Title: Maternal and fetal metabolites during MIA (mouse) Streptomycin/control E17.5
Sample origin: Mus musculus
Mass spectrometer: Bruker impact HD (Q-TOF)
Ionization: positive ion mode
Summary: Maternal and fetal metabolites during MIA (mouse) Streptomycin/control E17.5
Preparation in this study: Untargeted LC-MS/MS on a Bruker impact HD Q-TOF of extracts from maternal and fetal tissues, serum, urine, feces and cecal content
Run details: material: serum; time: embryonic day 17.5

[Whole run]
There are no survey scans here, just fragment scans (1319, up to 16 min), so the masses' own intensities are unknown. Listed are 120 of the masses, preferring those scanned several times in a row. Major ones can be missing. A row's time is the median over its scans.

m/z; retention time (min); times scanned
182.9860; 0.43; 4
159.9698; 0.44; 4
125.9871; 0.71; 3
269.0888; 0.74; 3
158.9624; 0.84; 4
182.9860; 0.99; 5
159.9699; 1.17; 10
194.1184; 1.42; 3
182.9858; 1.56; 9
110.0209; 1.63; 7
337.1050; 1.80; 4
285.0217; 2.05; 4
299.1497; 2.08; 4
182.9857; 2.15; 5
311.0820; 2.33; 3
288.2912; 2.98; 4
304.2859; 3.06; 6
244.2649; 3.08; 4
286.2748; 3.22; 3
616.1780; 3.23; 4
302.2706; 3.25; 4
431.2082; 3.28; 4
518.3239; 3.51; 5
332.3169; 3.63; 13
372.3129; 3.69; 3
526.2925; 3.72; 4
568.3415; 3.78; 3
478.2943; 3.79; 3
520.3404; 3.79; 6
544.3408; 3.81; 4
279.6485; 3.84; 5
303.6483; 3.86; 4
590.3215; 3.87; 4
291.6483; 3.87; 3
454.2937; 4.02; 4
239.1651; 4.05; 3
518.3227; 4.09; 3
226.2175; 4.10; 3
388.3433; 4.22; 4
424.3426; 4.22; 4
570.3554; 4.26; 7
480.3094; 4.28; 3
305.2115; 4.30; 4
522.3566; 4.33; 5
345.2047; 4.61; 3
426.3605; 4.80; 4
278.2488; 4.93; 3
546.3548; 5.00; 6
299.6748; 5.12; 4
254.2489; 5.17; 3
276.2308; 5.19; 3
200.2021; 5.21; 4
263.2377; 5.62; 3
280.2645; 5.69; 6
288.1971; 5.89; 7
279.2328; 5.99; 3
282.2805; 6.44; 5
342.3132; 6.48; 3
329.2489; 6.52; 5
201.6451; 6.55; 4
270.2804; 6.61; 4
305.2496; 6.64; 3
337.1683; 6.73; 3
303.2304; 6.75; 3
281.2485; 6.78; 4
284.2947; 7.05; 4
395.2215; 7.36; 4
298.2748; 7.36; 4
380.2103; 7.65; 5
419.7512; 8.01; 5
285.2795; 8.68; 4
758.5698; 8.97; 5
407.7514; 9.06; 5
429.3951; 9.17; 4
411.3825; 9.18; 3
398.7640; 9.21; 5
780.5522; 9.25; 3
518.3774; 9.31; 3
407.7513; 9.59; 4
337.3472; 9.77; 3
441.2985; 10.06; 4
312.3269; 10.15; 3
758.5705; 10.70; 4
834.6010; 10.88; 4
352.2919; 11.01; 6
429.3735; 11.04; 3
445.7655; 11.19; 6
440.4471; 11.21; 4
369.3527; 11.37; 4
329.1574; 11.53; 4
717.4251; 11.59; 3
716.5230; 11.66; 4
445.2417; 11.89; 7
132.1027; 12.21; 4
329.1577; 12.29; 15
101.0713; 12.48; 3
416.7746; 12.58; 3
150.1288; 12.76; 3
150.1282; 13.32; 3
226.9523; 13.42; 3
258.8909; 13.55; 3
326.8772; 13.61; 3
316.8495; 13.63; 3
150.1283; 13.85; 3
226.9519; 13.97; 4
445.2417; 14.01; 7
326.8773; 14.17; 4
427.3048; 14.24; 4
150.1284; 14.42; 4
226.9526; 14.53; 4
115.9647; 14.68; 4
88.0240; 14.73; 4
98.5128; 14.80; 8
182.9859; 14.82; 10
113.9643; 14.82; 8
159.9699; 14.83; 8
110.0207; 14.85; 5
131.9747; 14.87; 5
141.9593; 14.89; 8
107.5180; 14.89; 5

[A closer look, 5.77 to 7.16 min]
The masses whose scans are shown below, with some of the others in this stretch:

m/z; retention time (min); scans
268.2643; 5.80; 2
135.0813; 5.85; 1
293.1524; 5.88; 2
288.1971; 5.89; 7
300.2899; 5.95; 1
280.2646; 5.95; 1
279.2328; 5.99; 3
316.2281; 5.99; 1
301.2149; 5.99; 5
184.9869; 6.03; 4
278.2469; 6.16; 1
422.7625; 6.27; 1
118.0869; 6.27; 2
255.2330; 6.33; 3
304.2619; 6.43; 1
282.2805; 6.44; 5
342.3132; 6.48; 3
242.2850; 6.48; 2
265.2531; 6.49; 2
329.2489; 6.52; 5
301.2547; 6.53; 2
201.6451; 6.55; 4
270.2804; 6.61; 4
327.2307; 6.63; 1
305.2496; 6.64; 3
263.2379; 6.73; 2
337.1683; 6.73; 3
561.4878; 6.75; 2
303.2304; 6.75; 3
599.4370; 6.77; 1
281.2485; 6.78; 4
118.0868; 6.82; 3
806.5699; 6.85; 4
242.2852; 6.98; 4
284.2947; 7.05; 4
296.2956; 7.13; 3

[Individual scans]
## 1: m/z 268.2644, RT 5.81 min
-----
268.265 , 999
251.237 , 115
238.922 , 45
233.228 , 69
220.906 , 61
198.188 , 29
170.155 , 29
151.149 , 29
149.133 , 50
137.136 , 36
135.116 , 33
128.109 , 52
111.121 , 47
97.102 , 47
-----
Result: A weak lead: FA 17:1 amide, C17H33NO, [M+H]+.

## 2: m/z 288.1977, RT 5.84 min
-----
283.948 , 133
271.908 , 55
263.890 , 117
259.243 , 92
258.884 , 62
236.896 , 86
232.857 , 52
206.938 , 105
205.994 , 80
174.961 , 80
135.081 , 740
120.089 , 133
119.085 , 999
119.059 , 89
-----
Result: Ion formula probably C18H26NO2+. Estimated probability 0.76.
Annotated peaks: 119.085 C9H11+; 135.081 C9H11O+

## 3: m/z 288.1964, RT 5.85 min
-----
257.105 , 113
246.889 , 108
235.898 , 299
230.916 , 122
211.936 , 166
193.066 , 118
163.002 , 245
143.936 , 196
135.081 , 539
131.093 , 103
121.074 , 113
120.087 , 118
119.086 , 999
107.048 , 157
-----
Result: Composition C18H26NO2+; not identified further. Much of the strong signal is not assigned to this ion.

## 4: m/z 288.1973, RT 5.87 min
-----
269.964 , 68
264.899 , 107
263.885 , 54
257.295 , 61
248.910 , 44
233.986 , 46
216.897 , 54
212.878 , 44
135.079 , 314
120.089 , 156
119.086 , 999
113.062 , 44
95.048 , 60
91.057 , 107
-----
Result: Composition C18H26NO2+; not identified further. A better scan would help confirm this. Estimated probability 0.92.
Annotated peaks: 95.048 C6H7O+; 119.086 C9H11+

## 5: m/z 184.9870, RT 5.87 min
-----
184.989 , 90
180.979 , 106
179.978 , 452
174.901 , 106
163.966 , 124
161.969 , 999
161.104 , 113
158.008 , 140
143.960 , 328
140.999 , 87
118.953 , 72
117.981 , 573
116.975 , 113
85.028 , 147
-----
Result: Likely inorganic or metal-containing ion. Estimated probability 0.80.

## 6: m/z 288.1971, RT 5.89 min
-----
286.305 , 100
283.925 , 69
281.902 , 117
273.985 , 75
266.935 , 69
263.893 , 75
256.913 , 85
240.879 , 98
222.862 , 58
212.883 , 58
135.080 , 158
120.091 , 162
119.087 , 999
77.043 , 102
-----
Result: Ion formula probably C18H26NO2+. Estimated probability 0.86.
Annotated peaks: 119.087 C9H11+; 135.080 C9H11O+

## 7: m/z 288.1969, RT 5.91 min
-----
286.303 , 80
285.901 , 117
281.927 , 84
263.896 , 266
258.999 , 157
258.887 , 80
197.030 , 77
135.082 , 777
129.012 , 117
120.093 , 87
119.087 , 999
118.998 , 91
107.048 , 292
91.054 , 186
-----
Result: Ion formula probably C18H26NO2+. A better scan would help confirm this. Much of the strong signal is not assigned to this ion.

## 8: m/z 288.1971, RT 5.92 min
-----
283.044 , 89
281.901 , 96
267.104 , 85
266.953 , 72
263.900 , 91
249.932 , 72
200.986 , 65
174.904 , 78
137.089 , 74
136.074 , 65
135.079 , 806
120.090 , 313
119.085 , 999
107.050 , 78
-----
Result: Ion formula probably C18H26NO2+. Estimated probability 0.86.
Annotated peaks: 107.050 C7H7O+; 119.085 C9H11+; 135.079 C9H11O+

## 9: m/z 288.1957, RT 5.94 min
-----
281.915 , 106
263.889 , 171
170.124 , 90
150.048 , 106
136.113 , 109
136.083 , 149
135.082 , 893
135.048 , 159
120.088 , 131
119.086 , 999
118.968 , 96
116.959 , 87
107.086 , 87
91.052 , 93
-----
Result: Ion formula probably C18H26NO2+. Much of the strong signal is not assigned to this ion.

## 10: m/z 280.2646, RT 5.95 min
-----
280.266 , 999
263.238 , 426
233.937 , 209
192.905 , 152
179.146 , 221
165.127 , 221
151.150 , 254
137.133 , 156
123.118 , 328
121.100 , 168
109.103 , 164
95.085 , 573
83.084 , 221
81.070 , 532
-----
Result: A weak lead: FA 18:2 amide, C18H33NO, [M+H]+.

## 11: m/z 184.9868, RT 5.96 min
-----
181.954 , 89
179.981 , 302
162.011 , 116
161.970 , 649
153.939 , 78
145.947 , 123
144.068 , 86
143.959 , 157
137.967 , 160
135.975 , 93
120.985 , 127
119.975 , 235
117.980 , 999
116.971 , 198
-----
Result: Likely inorganic or metal-containing ion. Estimated probability 0.80.

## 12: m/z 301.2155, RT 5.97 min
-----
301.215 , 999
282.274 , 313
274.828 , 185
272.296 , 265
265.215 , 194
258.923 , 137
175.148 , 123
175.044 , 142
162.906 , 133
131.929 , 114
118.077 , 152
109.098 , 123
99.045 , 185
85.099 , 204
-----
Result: Composition C18H30NaO2+; not identified further. Another ion of the same compound would help confirm this.

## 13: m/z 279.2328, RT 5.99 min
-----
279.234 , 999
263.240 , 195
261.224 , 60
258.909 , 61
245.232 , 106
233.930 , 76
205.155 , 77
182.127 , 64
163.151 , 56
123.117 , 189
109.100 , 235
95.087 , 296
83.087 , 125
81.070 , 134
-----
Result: Composition C18H31O2+; not identified further.

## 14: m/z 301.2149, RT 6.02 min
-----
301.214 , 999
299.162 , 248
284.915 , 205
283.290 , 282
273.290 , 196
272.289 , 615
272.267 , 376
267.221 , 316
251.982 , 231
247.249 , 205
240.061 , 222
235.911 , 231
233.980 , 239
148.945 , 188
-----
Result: Composition C18H30NaO2+; not identified further. Another ion of the same compound would help confirm this.

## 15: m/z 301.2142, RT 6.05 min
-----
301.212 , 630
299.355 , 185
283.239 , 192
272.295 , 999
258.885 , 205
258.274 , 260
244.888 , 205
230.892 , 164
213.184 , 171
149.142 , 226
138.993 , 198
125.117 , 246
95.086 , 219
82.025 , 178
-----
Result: Composition C18H30NaO2+; not identified further. Another ion of the same compound would help confirm this.

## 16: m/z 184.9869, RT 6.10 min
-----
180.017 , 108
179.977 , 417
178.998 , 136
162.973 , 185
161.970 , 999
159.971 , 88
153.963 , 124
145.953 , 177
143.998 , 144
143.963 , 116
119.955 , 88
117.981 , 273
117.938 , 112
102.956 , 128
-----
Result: Likely inorganic or metal-containing ion. A better scan would help confirm this. Estimated probability 0.74.

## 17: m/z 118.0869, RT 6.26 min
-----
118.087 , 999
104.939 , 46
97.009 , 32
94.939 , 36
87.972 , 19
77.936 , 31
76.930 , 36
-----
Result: Likely inorganic or metal-containing ion. Estimated probability 0.80.

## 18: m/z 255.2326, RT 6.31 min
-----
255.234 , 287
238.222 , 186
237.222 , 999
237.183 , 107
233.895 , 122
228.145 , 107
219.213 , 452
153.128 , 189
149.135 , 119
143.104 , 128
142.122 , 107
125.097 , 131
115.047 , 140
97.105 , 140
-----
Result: Composition C16H31O2+; not identified further. Estimated probability 0.99.
Annotated peaks: 125.097 C8H13O+; 153.128 C10H17O+; 219.213 C16H27+ (loss of 2 H2O); 237.222 C16H29O+ (loss of H2O); 255.234 C16H31O2+ (precursor)

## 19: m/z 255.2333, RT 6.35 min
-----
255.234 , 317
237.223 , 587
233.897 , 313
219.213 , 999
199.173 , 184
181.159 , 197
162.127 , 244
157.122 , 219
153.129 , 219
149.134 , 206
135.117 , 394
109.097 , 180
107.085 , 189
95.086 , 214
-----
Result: Composition C16H31O2+; not identified further.

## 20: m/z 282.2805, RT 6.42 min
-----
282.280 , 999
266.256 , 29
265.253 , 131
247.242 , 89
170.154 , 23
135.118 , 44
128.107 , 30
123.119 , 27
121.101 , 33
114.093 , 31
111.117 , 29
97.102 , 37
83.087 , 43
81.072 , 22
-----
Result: A weak lead: FA 18:1 amide, C18H35NO, [M+H]+. Estimated probability 0.54.
Annotated peaks: 83.087 C6H11+; 97.102 C7H13+; 111.117 C8H15+; 121.101 C9H13+; 128.107 C7H14NO+; 135.118 C10H15+; 170.154 C10H20NO+; 247.242 C18H31+ (loss of H2O + NH3); 265.253 C18H33O+ (loss of NH3); 282.280 C18H36NO+ (precursor)

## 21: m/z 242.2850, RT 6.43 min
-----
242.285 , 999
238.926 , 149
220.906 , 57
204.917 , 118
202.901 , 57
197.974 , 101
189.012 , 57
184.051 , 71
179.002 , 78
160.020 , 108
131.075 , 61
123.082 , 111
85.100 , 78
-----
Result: Ion formula probably C16H36N+.

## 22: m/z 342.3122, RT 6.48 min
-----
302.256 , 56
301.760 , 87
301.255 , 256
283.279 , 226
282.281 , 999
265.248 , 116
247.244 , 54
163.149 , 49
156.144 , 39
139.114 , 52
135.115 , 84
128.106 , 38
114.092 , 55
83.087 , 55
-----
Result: Formula candidates: C19H40N3O2+ 0.12. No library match.

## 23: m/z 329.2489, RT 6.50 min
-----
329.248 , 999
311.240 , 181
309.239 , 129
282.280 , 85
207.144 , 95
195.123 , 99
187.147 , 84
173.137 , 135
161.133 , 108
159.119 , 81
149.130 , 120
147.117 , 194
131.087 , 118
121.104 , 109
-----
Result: Composition C22H33O2+; not identified further.

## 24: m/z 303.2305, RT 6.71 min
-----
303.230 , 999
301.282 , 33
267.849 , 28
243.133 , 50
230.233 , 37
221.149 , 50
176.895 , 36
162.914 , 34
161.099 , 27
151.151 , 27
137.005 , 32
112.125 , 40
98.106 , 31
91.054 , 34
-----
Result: Composition C18H32NaO2+; not identified further. Another ion of the same compound would help confirm this.

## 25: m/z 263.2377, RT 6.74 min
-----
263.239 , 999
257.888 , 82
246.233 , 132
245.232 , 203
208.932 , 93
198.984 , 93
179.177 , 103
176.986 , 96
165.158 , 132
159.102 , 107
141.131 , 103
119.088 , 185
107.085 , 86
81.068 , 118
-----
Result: Ion formula probably C18H31O+.

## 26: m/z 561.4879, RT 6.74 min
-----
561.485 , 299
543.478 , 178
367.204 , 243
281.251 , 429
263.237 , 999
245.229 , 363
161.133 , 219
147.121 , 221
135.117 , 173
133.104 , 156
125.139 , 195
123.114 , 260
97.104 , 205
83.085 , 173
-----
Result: Composition C36H65O4+; not identified further. Much of the strong signal is not assigned to this ion.

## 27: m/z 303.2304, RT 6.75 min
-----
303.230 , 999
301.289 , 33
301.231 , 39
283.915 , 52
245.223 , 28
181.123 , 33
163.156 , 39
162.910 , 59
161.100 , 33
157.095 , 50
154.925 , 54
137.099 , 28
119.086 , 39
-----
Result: Composition C18H32NaO2+; not identified further. Another ion of the same compound would help confirm this.

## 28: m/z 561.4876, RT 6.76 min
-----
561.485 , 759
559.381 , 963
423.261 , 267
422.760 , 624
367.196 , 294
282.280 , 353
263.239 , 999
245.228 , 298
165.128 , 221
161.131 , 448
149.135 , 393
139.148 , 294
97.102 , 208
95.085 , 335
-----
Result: Ion formula probably C36H65O4+.

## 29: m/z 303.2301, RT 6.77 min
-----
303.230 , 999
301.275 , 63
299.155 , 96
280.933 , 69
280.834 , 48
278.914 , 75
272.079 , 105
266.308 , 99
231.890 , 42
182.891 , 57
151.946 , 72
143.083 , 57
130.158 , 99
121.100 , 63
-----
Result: Composition C18H32NaO2+; not identified further. Another ion of the same compound would help confirm this.

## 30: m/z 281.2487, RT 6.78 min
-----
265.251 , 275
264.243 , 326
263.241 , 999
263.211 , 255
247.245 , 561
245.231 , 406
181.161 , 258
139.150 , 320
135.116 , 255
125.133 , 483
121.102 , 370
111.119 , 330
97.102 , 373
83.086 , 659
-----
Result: Composition C18H33O2+; not identified further. A better scan would help confirm this.

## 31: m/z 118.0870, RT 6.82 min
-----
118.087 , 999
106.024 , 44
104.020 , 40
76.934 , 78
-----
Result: Ion formula probably C5H12NO2+.

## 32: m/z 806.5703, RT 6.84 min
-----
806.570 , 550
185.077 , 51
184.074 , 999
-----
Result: Ion C46H81NO8P+, likely [M+H]+ of C46H80NO8P; structure open. Estimated probability 0.95.
Annotated peaks: 184.074 C5H15NO4P+; 806.570 C46H81NO8P+ (precursor)

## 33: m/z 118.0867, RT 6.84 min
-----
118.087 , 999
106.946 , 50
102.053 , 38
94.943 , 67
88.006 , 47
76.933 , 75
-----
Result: Ion formula probably C5H12NO2+.

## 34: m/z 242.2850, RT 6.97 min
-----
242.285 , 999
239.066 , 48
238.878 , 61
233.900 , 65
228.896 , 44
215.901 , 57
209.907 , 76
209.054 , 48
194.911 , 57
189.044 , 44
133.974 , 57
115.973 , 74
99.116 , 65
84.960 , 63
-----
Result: Ion formula probably C16H36N+.

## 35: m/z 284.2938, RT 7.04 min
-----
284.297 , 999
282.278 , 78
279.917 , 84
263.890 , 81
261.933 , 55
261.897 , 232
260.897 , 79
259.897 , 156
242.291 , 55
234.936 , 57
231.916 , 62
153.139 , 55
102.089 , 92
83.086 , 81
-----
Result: Ion formula probably C18H38NO+. A better scan would help confirm this.

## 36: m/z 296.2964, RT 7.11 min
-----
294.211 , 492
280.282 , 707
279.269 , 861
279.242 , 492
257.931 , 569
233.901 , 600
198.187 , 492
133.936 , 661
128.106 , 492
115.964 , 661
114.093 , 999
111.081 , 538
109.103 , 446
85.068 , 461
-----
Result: Mass differences fit NH3 to 279.269. No formula scored well. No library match.

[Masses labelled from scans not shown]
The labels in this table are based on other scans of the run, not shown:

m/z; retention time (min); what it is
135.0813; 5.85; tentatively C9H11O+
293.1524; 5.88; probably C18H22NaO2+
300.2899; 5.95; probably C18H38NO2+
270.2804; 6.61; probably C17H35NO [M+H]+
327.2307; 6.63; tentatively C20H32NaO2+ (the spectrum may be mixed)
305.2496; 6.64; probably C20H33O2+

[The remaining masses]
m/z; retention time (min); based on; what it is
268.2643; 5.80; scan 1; tentatively FA 17:1 amide, C17H33NO [M+H]+, usually a lab contaminant
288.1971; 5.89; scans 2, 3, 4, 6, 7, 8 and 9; tentatively C18H26NO2+
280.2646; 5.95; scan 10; tentatively FA 18:2 amide, C18H33NO [M+H]+
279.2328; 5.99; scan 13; probably C18H31O2+
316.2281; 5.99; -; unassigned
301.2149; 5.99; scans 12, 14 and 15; probably C18H30NaO2+
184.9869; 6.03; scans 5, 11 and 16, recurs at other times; probably an inorganic or metal-containing ion (perhaps background, or a peak's tail)
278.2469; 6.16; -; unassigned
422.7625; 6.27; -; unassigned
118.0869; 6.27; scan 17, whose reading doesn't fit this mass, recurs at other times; unassigned (perhaps background, or a peak's tail)
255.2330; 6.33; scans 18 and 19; C16H31O2+
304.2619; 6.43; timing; probably [M+Na]+ of the molecule that gives 282.2805 (tentatively FA 18:1 amide), usually a lab contaminant
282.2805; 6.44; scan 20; tentatively FA 18:1 amide, C18H35NO [M+H]+, usually a lab contaminant
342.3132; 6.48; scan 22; unassigned
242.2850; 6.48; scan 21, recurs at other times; tentatively C16H36N+ (perhaps background, or a peak's tail)
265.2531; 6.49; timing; probably [M+H-NH3]+ of the molecule that gives 282.2805 (tentatively FA 18:1 amide), usually a lab contaminant
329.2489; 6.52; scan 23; probably C22H33O2+
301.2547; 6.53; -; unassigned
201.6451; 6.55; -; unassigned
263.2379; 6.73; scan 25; tentatively C18H31O+
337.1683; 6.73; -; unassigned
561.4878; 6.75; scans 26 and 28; probably C36H65O4+ (the spectrum may be mixed)
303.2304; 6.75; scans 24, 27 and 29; probably C18H32NaO2+
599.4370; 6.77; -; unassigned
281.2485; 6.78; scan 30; probably C18H33O2+
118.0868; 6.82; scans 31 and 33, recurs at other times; tentatively C5H12NO2+ (perhaps background, or a peak's tail)
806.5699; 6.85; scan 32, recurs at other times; probably C46H80NO8P [M+H]+ (perhaps background, or a peak's tail)
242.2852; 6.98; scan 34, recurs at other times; tentatively C16H36N+ (perhaps background, or a peak's tail)
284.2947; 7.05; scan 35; tentatively C18H38NO+
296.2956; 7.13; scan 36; unassigned

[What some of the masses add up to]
- At 6.44 min, 3 masses probably come from one molecule, tentatively FA 18:1 amide (C18H35NO), usually a lab contaminant: 282.2805 [M+H]+, 304.2619 [M+Na]+ and 265.2531 [M+H-NH3]+.